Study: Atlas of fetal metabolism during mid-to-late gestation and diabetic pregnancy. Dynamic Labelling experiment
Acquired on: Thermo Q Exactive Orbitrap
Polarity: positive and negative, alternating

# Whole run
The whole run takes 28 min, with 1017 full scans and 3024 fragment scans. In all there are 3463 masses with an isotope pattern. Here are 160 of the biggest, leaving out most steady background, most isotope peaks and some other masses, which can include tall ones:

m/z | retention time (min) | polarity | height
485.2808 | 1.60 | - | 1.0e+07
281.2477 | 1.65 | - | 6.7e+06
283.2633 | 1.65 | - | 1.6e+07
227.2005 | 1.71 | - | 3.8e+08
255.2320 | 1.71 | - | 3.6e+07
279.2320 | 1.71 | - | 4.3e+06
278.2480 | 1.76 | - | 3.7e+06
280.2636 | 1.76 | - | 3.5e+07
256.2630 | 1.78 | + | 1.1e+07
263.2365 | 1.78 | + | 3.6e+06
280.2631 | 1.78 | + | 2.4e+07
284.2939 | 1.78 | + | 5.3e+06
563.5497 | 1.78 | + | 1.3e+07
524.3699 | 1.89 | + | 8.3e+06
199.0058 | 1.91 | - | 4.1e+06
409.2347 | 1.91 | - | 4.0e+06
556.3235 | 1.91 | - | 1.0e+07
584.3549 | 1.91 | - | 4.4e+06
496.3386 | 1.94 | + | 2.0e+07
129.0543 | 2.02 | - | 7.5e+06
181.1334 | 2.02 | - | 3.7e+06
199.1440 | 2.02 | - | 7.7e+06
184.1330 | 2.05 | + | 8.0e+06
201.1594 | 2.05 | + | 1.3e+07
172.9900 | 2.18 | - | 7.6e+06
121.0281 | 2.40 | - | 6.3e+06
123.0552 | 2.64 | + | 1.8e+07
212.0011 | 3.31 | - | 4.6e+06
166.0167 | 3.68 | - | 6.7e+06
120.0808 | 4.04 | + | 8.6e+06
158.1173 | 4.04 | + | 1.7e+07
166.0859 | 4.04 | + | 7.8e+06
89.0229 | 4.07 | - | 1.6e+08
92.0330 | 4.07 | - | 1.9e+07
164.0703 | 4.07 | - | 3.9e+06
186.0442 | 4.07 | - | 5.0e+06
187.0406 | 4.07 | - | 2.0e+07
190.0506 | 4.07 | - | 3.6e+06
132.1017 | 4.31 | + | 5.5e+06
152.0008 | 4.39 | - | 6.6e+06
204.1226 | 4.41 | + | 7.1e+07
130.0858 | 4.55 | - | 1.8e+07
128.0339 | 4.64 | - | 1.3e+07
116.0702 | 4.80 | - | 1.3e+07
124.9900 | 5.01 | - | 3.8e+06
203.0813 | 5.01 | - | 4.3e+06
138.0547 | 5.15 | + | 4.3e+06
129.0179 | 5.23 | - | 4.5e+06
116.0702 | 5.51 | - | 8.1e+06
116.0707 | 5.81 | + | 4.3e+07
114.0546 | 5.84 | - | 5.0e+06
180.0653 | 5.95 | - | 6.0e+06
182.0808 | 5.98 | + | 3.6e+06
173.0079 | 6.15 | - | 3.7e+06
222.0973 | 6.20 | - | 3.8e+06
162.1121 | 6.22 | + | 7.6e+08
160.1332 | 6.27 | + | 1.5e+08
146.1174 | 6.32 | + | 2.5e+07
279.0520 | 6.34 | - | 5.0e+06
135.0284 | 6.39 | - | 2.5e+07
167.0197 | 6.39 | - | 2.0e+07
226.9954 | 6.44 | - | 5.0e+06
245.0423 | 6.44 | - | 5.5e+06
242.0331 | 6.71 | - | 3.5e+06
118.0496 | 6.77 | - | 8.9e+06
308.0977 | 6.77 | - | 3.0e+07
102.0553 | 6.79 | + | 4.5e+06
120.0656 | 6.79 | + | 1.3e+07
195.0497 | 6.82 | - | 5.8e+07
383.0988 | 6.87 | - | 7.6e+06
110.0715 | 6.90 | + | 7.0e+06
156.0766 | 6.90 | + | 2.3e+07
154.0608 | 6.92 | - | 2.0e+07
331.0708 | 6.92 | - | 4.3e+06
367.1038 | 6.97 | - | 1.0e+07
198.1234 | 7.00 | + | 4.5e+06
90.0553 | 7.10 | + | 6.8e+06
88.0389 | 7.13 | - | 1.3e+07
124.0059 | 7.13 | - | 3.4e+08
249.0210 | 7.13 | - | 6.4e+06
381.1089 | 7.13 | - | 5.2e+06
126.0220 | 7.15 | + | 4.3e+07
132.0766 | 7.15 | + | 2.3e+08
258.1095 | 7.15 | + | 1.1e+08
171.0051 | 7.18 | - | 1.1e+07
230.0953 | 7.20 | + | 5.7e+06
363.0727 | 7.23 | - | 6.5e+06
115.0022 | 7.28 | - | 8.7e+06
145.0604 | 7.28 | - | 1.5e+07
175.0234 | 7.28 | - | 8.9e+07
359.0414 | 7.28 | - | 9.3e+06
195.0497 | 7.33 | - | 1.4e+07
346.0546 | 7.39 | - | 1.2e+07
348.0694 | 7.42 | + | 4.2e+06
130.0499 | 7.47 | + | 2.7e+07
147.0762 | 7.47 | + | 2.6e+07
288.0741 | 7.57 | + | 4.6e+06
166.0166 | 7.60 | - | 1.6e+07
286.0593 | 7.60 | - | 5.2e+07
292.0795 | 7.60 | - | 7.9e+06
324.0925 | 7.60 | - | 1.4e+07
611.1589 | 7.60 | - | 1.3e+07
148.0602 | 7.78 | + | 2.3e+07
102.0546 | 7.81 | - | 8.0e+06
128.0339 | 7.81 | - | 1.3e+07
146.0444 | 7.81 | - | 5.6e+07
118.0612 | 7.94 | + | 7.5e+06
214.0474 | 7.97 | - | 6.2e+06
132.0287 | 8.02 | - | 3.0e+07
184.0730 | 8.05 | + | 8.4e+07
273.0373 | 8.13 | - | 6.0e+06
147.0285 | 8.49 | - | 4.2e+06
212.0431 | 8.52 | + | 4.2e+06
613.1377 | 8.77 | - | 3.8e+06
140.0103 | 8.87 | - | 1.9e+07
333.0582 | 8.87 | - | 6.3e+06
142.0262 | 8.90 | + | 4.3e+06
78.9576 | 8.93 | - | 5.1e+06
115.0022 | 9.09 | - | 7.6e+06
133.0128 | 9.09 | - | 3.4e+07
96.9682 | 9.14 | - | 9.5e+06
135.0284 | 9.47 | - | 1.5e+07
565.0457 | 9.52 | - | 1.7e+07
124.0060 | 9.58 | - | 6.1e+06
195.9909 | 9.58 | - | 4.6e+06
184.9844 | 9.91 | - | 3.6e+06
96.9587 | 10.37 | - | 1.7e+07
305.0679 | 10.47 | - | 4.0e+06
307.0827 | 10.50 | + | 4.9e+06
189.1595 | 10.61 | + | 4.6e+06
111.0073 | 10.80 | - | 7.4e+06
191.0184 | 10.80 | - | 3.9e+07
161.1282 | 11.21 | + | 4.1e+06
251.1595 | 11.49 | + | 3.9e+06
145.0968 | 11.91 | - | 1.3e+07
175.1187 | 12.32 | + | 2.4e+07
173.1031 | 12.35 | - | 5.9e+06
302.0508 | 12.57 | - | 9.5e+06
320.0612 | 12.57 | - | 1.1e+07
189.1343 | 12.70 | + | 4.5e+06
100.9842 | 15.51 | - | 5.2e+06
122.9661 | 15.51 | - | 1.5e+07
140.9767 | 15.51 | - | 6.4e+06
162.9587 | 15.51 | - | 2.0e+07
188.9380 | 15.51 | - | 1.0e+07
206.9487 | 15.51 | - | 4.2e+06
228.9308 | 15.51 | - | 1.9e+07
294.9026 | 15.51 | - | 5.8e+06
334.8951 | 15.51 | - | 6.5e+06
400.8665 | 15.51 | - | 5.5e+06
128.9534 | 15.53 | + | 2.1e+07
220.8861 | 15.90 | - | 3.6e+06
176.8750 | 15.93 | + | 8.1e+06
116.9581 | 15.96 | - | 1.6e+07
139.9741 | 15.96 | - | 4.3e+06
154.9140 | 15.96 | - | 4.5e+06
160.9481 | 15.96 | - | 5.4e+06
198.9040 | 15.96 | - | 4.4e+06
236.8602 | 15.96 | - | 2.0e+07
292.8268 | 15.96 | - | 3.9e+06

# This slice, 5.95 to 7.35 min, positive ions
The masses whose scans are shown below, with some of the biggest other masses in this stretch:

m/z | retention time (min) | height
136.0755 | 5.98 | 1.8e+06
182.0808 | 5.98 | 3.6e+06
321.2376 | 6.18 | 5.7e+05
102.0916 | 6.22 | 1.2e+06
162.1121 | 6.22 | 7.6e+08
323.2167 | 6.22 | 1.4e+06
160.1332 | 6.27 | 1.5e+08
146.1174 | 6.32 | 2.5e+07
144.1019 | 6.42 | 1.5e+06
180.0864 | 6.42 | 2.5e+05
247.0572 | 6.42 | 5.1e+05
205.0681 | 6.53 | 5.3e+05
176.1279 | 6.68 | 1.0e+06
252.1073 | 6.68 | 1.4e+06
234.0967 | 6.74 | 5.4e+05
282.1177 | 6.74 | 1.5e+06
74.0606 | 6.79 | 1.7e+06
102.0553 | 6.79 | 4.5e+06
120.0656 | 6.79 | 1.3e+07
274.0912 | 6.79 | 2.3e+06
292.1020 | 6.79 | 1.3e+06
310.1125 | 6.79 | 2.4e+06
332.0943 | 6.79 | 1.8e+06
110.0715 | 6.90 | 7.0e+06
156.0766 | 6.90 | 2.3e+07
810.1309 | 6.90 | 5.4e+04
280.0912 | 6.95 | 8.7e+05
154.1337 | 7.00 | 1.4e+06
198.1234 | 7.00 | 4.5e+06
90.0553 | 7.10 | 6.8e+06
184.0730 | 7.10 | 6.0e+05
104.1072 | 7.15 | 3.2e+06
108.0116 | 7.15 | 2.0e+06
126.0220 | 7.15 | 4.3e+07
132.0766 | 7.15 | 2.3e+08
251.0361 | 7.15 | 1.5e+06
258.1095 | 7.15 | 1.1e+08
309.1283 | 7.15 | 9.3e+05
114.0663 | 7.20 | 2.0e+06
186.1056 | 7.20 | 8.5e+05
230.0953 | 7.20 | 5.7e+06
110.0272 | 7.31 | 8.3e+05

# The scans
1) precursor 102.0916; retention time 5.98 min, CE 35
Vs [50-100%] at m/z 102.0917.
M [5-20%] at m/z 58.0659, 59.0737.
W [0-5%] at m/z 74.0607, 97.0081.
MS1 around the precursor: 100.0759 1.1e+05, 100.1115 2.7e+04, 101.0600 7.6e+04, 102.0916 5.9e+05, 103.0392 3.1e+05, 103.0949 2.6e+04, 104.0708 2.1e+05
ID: Ion formula C5H12NO+; adduct and structure open. Confidence 0.97. Class: Organonitrogen compounds. Possibly formed in the source.
Annotated peaks:
  m/z 58.0659 C3H8N+
  m/z 74.0607 C3H8NO+
  m/z 102.0917 precursor

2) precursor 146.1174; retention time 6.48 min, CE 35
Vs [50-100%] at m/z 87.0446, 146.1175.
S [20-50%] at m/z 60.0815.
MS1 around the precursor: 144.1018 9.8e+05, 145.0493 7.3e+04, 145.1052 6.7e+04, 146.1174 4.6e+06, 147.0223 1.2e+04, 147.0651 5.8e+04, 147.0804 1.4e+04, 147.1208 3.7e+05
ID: Ion formula C7H16NO2+; adduct and structure open. Confidence 1.00.
Annotated peaks:
  m/z 60.0815 C3H10N+
  m/z 87.0446 C4H7O2+
  m/z 146.1175 precursor

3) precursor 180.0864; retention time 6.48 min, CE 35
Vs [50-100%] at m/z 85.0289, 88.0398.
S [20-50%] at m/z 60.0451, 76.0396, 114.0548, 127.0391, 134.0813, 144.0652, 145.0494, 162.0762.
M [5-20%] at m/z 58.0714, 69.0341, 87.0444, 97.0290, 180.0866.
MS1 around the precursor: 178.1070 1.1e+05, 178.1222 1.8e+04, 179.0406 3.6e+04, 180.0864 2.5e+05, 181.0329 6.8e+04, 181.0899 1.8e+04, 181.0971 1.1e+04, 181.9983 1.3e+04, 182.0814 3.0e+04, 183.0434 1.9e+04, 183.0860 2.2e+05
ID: C6H14NO5+; most likely C6H13NO5 as [M+H]+. No structure assigned. Confidence 0.99.
Chance of each structure for C6H13NO5 [M+H]+:
  0.42 2-(2,3,4-trihydroxybutylamino)acetic acid, O=C(O)CNCC(O)C(O)CO
  0.22 Tricine, O=C(O)CNC(CO)(CO)CO
  0.05 2-amino-3-(2,3-dihydroxypropoxy)propanoic acid, NC(COCC(O)CO)C(=O)O
  0.31 not listed
Annotated peaks:
  m/z 60.0451 C2H6NO+
  m/z 69.0341 C4H5O+
  m/z 76.0396 C2H6NO2+
  m/z 85.0289 C4H5O2+
  m/z 87.0444 C4H7O2+
  m/z 88.0398 C3H6NO2+
  m/z 97.0290 C5H5O2+
  m/z 114.0548 C5H8NO2+
  m/z 127.0391 C6H7O3+
  m/z 134.0813 C5H12NO3+
  m/z 144.0652 C6H10NO3+
  m/z 145.0494 C6H9O4+
  m/z 162.0762 C6H12NO4+
  m/z 180.0866 precursor

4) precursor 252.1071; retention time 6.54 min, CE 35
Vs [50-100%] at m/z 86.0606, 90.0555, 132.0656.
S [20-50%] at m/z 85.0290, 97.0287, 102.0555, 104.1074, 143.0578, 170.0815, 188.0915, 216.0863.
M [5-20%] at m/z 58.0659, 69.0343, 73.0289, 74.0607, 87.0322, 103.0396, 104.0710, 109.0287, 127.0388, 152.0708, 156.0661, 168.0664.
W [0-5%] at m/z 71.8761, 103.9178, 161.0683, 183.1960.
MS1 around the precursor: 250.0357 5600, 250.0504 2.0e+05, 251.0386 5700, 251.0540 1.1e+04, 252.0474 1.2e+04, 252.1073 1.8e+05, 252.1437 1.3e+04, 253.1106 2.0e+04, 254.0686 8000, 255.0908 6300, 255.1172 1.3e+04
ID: C9H18NO7+; most likely C9H17NO7 as [M+H]+. No structure assigned. Confidence 0.98.
Chance of each structure for C9H17NO7 [M+H]+:
  0.10 CC(NC(C=O)C(O)C(O)C(O)CO)C(=O)O
  0.06 N-(1-deoxy-fructopyranos-1-yl)-alanine betaine, CC(NCC1(O)OCC(O)C(O)C1O)C(=O)O
  0.05 N-(1-Deoxy-1-fructosyl)alanine, CC(NCC1(O)OC(CO)C(O)C1O)C(=O)O
  0.79 not listed
Annotated peaks:
  m/z 58.0659 C3H8N+
  m/z 69.0343 C4H5O+
  m/z 73.0289 C3H5O2+
  m/z 74.0607 C3H8NO+
  m/z 85.0290 C4H5O2+
  m/z 86.0606 C4H8NO+
  m/z 90.0555 C3H8NO2+
  m/z 97.0287 C5H5O2+
  m/z 102.0555 C4H8NO2+
  m/z 103.0396 C4H7O3+
  m/z 104.0710 C4H10NO2+
  m/z 104.1074 C5H14NO+
  m/z 109.0287 C6H5O2+
  m/z 127.0388 C6H7O3+
  m/z 132.0656 C5H10NO3+
  m/z 152.0708 C8H10NO2+
  m/z 156.0661 C7H10NO3+
  m/z 168.0664 C8H10NO3+
  m/z 170.0815 C8H12NO3+
  m/z 188.0915 C8H14NO4+
  m/z 216.0863 C9H14NO5+

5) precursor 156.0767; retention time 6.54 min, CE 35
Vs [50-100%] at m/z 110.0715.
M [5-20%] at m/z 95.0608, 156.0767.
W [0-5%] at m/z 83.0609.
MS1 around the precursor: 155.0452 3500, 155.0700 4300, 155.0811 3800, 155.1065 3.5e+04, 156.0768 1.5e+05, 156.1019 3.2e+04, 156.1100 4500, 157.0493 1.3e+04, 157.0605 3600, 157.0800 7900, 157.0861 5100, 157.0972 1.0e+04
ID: histidine, NC(Cc1c[nH]cn1)C(=O)O; C6H9N3O2, [M+H]+. No standard was run. Confidence 0.90. Class: Carboxylic acids and derivatives.
Chance of each structure for C6H9N3O2 [M+H]+:
  0.90 histidine, NC(Cc1c[nH]cn1)C(=O)O
  0.10 not listed
Annotated peaks:
  m/z 95.0608 C5H7N2+
  m/z 110.0715 C5H8N3+ histidine immonium
  m/z 156.0767 precursor

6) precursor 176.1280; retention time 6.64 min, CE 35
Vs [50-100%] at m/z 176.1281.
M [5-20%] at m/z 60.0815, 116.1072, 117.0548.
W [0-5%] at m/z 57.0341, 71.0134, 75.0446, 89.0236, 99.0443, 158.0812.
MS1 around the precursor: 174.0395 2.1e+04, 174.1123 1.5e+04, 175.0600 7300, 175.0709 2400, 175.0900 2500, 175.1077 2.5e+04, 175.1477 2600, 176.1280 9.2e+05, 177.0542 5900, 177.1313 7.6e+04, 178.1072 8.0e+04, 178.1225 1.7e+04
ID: Ion formula C8H18NO3+; adduct and structure open. Confidence 1.00.
Annotated peaks:
  m/z 57.0341 C3H5O+
  m/z 60.0815 C3H10N+
  m/z 75.0446 C3H7O2+
  m/z 89.0236 C3H5O3+
  m/z 99.0443 C5H7O2+
  m/z 116.1072 C6H14NO+
  m/z 117.0548 C5H9O3+
  m/z 176.1281 precursor

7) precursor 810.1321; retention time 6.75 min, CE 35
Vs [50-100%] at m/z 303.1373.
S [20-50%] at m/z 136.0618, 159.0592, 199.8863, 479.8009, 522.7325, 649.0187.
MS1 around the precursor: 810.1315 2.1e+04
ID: [M+H]+ of C23H38N7O17P3S: Acetyl-CoA, CC(=O)SCCNC(=O)CCNC(=O)C(O)C(C)(C)COP(=O)(O)OP(=O)(O)OCC1OC(n2cnc3c(N)ncnc32)C(O)C1OP(=O)(O)O, or an isomer much like it. Confidence 0.95.
Chance of each structure for C23H38N7O17P3S [M+H]+:
  0.45 Acetyl-CoA, CC(=O)SCCNC(=O)CCNC(=O)C(O)C(C)(C)COP(=O)(O)OP(=O)(O)OCC1OC(n2cnc3c(N)ncnc32)C(O)C1OP(=O)(O)O
  0.04 CC(=O)SCCNC(=O)CCNC(=O)C(O)C(C)(C)COP(=O)(O)OP(=O)(O)OCC1OC(n2cnc3c(N)ncnc32)C(OP(=O)(O)O)C1O
  0.03 CC(C)(COP(=O)(O)OP(=O)(O)OCC1OC(n2cnc3c(N)ncnc32)C(O)C1OP(=O)(O)O)C(O)C(=O)NCCC(=O)NCCSCC=O
  0.48 not listed
Annotated peaks:
  m/z 136.0618 C5H6N5+
  m/z 159.0592 C6H11N2OS+

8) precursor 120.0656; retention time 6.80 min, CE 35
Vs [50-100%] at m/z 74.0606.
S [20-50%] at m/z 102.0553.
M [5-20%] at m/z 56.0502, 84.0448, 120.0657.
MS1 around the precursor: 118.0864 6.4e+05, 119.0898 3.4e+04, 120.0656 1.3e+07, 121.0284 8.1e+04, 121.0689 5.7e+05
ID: C4H10NO3+; most likely C4H9NO3 as [M+H]+. No structure assigned. Confidence 1.00. Class: Carboxylic acids and derivatives.
Chance of each structure for C4H9NO3 [M+H]+:
  0.16 threonine, CC(O)C(N)C(=O)O
  0.84 not listed
Annotated peaks:
  m/z 56.0502 C3H6N+
  m/z 74.0606 C3H8NO+
  m/z 84.0448 C4H6NO+
  m/z 102.0553 C4H8NO2+
  m/z 120.0657 precursor

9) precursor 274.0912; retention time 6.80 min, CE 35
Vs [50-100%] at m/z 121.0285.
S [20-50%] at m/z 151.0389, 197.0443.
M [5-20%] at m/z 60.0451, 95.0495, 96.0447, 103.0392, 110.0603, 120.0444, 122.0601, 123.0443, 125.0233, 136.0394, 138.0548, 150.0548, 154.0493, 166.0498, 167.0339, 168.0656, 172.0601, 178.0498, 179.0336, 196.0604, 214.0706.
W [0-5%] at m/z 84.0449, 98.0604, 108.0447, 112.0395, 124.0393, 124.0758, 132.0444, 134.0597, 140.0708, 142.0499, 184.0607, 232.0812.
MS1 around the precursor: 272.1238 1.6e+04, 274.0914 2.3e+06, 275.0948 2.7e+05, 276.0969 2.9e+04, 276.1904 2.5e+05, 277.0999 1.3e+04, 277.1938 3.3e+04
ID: C11H16NO7+; most likely C11H19NO9 as [M+H-2H2O]+. No structure assigned. Confidence 0.91.
Annotated peaks:
  m/z 60.0451 C2H6NO+
  m/z 84.0449 C4H6NO+
  m/z 95.0495 C6H7O+
  m/z 96.0447 C5H6NO+
  m/z 98.0604 C5H8NO+
  m/z 103.0392 C4H7O3+
  m/z 108.0447 C6H6NO+
  m/z 110.0603 C6H8NO+
  m/z 120.0444 C7H6NO+
  m/z 121.0285 C7H5O2+
  m/z 122.0601 C7H8NO+
  m/z 123.0443 C7H7O2+
  m/z 125.0233 C6H5O3+
  m/z 132.0444 C8H6NO+
  m/z 136.0394 C7H6NO2+
  m/z 138.0548 C7H8NO2+
  m/z 150.0548 C8H8NO2+
  m/z 151.0389 C8H7O3+
  m/z 154.0493 C7H8NO3+
  m/z 166.0498 C8H8NO3+
  m/z 167.0339 C8H7O4+
  m/z 168.0656 C8H10NO3+
  m/z 172.0601 C7H10NO4+
  m/z 178.0498 C9H8NO3+
  m/z 179.0336 C9H7O4+
  m/z 196.0604 C9H10NO4+
  m/z 197.0443 C9H9O5+
  m/z 214.0706 C9H12NO5+

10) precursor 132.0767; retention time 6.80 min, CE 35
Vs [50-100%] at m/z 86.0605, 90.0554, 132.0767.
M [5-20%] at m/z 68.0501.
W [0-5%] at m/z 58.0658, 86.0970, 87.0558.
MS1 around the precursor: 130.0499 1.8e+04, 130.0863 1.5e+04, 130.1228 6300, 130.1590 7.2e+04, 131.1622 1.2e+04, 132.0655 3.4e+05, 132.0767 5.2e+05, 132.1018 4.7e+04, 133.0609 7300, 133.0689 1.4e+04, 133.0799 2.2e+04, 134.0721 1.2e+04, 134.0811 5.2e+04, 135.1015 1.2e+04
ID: Creatine, C4H9N3O2, [M+H]+, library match (level 2). SMILES CN(CC(=O)O)C(=N)N Stereochemistry is not determined.
Annotated peaks:
  m/z 58.0658 C3H8N+
  m/z 87.0558 C3H7N2O+
  m/z 90.0554 C3H8NO2+
  m/z 132.0767 precursor

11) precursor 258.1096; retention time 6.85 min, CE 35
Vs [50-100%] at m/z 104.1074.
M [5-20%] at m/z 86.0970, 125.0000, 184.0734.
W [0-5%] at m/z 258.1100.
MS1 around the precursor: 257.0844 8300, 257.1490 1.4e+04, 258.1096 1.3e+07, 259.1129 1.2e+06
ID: C8H21NO6P, seen as [M]+. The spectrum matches Glycero-3-phosphocholine, C[N+](C)(C)CCOP(=O)(O)OCC(O)CO (MSI level 2). Isomers are not excluded.
Annotated peaks:
  m/z 86.0970 C5H12N+
  m/z 104.1074 C5H14NO+
  m/z 125.0000 C2H6O4P+
  m/z 184.0734 C5H15NO4P+
  m/z 258.1100 precursor

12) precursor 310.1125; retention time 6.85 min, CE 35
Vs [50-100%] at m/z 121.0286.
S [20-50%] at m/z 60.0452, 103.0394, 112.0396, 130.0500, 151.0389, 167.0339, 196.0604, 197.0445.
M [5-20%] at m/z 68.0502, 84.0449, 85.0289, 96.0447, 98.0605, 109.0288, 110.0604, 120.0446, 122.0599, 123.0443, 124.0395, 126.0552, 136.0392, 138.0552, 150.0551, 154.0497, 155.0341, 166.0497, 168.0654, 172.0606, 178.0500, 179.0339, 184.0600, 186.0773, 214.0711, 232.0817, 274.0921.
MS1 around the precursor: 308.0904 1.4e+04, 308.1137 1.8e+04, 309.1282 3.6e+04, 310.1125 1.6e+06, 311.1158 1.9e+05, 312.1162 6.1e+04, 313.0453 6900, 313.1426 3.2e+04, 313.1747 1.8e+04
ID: Comes out with scan 9, and the two masses fit one molecule, C11H19NO9, as [M+H-2H2O]+ there and [M+H]+ here. The ion is then C11H20NO9+.
Annotated peaks:
  m/z 60.0452 C2H6NO+
  m/z 68.0502 C4H6N+
  m/z 84.0449 C4H6NO+
  m/z 85.0289 C4H5O2+
  m/z 96.0447 C5H6NO+
  m/z 98.0605 C5H8NO+
  m/z 103.0394 C4H7O3+
  m/z 109.0288 C6H5O2+
  m/z 110.0604 C6H8NO+
  m/z 112.0396 C5H6NO2+
  m/z 120.0446 C7H6NO+
  m/z 121.0286 C7H5O2+
  m/z 122.0599 C7H8NO+
  m/z 123.0443 C7H7O2+
  m/z 124.0395 C6H6NO2+
  m/z 126.0552 C6H8NO2+
  m/z 130.0500 C5H8NO3+
  m/z 136.0392 C7H6NO2+
  m/z 138.0552 C7H8NO2+
  m/z 150.0551 C8H8NO2+
  m/z 151.0389 C8H7O3+
  m/z 154.0497 C7H8NO3+
  m/z 155.0341 C7H7O4+
  m/z 166.0497 C8H8NO3+
  m/z 167.0339 C8H7O4+
  m/z 168.0654 C8H10NO3+
  m/z 172.0606 C7H10NO4+
  m/z 178.0500 C9H8NO3+
  m/z 179.0339 C9H7O4+
  m/z 184.0600 C8H10NO4+
  m/z 196.0604 C9H10NO4+
  m/z 197.0445 C9H9O5+
  m/z 214.0711 C9H12NO5+
  m/z 232.0817 C9H14NO6+
  m/z 274.0921 C11H16NO7+

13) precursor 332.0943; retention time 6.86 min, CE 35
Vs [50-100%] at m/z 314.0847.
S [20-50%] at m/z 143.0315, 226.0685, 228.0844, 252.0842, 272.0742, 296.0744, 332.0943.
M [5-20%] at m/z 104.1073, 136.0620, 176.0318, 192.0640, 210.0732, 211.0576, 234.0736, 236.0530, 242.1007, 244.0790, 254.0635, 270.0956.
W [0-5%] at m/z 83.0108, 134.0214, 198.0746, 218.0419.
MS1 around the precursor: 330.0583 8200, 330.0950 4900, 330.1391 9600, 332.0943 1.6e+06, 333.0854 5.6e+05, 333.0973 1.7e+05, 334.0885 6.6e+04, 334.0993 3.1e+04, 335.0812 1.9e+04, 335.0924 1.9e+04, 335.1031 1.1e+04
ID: Tentatively CC(=O)NC1CC(O)(C(=O)O)OC(C(O)C(O)CO)C1O or a related isomer (C11H19NO9, [M+Na]+). Confidence 0.52.
Annotated peaks:
  m/z 83.0108 C2H4NaO2+
  m/z 104.1073 C5H14NO+
  m/z 143.0315 C4H8NaO4+
  m/z 192.0640 C8H11NNaO3+
  m/z 210.0732 C8H13NNaO4+
  m/z 211.0576 C8H12NaO5+
  m/z 226.0685 C8H13NNaO5+
  m/z 228.0844 C8H15NNaO5+
  m/z 242.1007 C9H17NNaO5+
  m/z 244.0790 C8H15NNaO6+
  m/z 252.0842 C10H15NNaO5+
  m/z 254.0635 C9H13NNaO6+
  m/z 270.0956 C10H17NNaO6+
  m/z 272.0742 C9H15NNaO7+
  m/z 314.0847 C11H17NNaO8+
  m/z 332.0943 precursor

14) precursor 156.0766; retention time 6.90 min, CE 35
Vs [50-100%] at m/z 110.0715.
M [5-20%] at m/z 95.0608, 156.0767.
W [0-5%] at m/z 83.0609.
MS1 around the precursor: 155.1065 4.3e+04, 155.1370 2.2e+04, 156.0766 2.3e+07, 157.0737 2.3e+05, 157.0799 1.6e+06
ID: histidine, C6H9N3O2, [M+H]+, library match (level 2). SMILES NC(Cc1cnc[nH]1)C(=O)O.
Annotated peaks:
  m/z 83.0609 C4H7N2+ (piece *Cc1cnc[nH]1)
  m/z 95.0608 C5H7N2+
  m/z 110.0715 C5H8N3+ histidine immonium
  m/z 156.0767 precursor

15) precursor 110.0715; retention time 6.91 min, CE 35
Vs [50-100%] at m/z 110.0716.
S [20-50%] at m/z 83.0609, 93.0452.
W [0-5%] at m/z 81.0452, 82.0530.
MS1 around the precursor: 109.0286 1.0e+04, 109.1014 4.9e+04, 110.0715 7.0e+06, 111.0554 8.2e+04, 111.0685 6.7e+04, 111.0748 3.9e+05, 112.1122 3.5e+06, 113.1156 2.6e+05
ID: This mass peaks at the same time as that of scan 5, whose fragments include this mass, so it may be a piece broken off in the ion source. Without that clue: Ion formula C5H8N3+; adduct and structure open. Possibly formed in the source. Confidence 1.00.
Annotated peaks:
  m/z 81.0452 C4H5N2+
  m/z 83.0609 C4H7N2+
  m/z 93.0452 C5H5N2+
  m/z 110.0716 precursor

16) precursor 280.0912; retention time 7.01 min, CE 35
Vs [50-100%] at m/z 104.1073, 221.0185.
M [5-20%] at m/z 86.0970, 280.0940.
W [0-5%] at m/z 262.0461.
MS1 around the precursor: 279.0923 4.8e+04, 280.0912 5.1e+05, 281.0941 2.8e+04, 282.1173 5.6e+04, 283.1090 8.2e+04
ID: Glycero-3-phosphocholine, C[N+](C)(C)CCOP(=O)([O-])OCC(O)CO; C8H20NO6P, [M+Na]+. No standard was run. Confidence 0.98. Class: Glycerophospholipids.
Chance of each structure for C8H20NO6P [M+Na]+:
  0.98 Glycero-3-phosphocholine, C[N+](C)(C)CCOP(=O)([O-])OCC(O)CO
  0.02 not listed
Annotated peaks:
  m/z 86.0970 C5H12N+
  m/z 104.1073 C5H14NO+ choline
  m/z 221.0185 C5H11NaO6P+ (piece *CCOP(=O)([O-])OCC(O)CO)
  m/z 280.0940 precursor

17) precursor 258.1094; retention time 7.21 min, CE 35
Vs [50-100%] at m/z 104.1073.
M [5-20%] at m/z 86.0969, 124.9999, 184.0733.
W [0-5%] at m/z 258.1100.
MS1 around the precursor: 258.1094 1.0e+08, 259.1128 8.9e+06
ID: Glycero-3-phosphocholine, C8H21NO6P, [M]+, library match (level 2). SMILES C[N+](C)(C)CCOP(=O)(O)OCC(O)CO.
Annotated peaks:
  m/z 86.0969 C5H12N+
  m/z 104.1073 C5H14NO+
  m/z 124.9999 C2H6O4P+
  m/z 184.0733 C5H15NO4P+
  m/z 258.1100 precursor

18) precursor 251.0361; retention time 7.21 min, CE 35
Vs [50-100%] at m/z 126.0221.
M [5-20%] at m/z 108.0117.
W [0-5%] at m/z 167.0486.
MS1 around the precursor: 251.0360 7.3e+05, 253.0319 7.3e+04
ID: Ion formula C4H15N2O6S2+; adduct and structure open. Confidence 0.96.
Annotated peaks:
  m/z 108.0117 C2H6NO2S+
  m/z 126.0221 C2H8NO3S+

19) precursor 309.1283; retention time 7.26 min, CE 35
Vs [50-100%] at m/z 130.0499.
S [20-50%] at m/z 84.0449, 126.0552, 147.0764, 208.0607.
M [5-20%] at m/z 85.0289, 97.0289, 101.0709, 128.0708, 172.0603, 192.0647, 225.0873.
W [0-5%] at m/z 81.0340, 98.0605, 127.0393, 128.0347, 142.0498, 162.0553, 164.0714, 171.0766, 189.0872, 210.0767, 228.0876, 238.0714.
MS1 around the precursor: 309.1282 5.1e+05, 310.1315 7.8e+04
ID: C11H21N2O8+; most likely C11H20N2O8 as [M+H]+. No structure assigned. Confidence 0.98. Class: Carboxylic acids and derivatives.
Chance of each structure for C11H20N2O8 [M+H]+:
  0.12 NC(=O)CCC(NCC1(O)OCC(O)C(O)C1O)C(=O)O
  0.10 NC(=O)CCC(NCC(=O)C(O)C(O)C(O)CO)C(=O)O
  0.09 NC(=O)CCC(NC(C=O)C(O)C(O)C(O)CO)C(=O)O (in silico)
  0.05 NC(=O)CCC(NC1OC(CO)C(O)C(O)C1O)C(=O)O
  0.64 not listed
Annotated peaks:
  m/z 81.0340 C5H5O+
  m/z 84.0449 C4H6NO+
  m/z 85.0289 C4H5O2+
  m/z 97.0289 C5H5O2+
  m/z 101.0709 C4H9N2O+
  m/z 126.0552 C6H8NO2+
  m/z 128.0708 C6H10NO2+
  m/z 130.0499 C5H8NO3+
  m/z 147.0764 C5H11N2O3+
  m/z 172.0603 C7H10NO4+
  m/z 192.0647 C10H10NO3+
  m/z 208.0607 C10H10NO4+
  m/z 225.0873 C10H13N2O4+
  m/z 238.0714 C11H12NO5+

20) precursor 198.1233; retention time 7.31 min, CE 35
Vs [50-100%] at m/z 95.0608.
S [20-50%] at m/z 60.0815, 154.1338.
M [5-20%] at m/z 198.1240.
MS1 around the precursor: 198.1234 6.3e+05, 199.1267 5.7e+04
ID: Ion formula C9H16N3O2+; adduct and structure open. Confidence 1.00.
Annotated peaks:
  m/z 60.0815 C3H10N+
  m/z 95.0608 C5H7N2+
  m/z 154.1338 C8H16N3+
  m/z 198.1240 precursor

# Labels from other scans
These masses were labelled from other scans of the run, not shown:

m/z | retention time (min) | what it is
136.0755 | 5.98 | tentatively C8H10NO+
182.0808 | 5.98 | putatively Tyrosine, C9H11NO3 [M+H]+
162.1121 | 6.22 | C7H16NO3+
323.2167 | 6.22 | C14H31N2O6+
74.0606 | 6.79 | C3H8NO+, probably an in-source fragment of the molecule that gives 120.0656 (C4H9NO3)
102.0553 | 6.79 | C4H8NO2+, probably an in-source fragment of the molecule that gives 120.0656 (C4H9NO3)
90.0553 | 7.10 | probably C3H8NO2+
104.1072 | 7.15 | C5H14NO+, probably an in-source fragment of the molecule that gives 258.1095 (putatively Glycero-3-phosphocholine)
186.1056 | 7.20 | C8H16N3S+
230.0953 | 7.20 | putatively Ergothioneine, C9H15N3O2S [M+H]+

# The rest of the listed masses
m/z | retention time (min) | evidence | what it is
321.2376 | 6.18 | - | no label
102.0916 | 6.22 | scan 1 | C5H12NO+
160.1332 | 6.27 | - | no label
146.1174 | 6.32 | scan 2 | C7H16NO2+
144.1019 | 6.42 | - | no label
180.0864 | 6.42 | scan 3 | probably C6H13NO5 [M+H]+
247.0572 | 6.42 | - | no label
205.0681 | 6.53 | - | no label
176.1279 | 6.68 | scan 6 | C8H18NO3+
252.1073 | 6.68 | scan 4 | probably C9H17NO7 [M+H]+
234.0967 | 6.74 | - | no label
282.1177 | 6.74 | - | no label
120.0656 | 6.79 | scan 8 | probably C4H9NO3 [M+H]+
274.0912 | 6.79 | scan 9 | probably C11H19NO9 [M+H-2H2O]+
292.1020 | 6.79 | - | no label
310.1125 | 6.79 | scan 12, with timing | probably [M+H]+ of the molecule that gives 332.0943 (tentatively CC(=O)NC1CC(O)(C(=O)O)OC(C(O)C(O)CO)C1O or an isomer)
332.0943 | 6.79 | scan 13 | tentatively CC(=O)NC1CC(O)(C(=O)O)OC(C(O)C(O)CO)C1O or an isomer, C11H19NO9 [M+Na]+
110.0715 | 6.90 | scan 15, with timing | C5H8N3+, probably an in-source fragment of the molecule that gives 156.0766 (histidine)
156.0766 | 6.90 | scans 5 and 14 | histidine, C6H9N3O2 [M+H]+
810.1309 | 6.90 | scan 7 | Acetyl-CoA or an isomer, C23H38N7O17P3S [M+H]+
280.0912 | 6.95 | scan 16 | Glycero-3-phosphocholine, C8H20NO6P [M+Na]+
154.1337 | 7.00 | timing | probably an in-source fragment of the molecule that gives 198.1234 (C9H16N3O2+)
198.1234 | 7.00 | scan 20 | C9H16N3O2+
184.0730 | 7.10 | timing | probably an in-source fragment of the molecule that gives 258.1095 (putatively Glycero-3-phosphocholine)
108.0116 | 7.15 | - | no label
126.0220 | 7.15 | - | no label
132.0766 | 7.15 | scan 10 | putatively Creatine, C4H9N3O2 [M+H]+
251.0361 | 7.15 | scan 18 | C4H15N2O6S2+
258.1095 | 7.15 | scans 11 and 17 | putatively Glycero-3-phosphocholine, C8H21NO6P [M]+
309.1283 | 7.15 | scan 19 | probably C11H20N2O8 [M+H]+
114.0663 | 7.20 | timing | probably [M+H-H2O]+ of the molecule that gives 132.0766 (putatively Creatine)
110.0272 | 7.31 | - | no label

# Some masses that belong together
- At 6.79 min, 2 masses probably come from one molecule, tentatively CC(=O)NC1CC(O)(C(=O)O)OC(C(O)C(O)CO)C1O or an isomer (C11H19NO9): 332.0943 [M+Na]+ and 310.1125 [M+H]+.
- At 6.79 min, 3 masses probably come from one molecule, C4H9NO3: 120.0656 [M+H]+, 74.0606 fragment and 102.0553 fragment.
- At 6.90 min, 2 masses probably come from one molecule, histidine (C6H9N3O2): 156.0766 [M+H]+ and 110.0715 fragment.
- At 7.15 min, 2 masses probably come from one molecule, putatively Creatine (C4H9N3O2): 132.0766 [M+H]+ and 114.0663 [M+H-H2O]+.
- At 7.15 min, 3 masses probably come from one molecule, putatively Glycero-3-phosphocholine (C8H21NO6P): 258.1095 [M]+, 104.1072 fragment and 184.0730 fragment.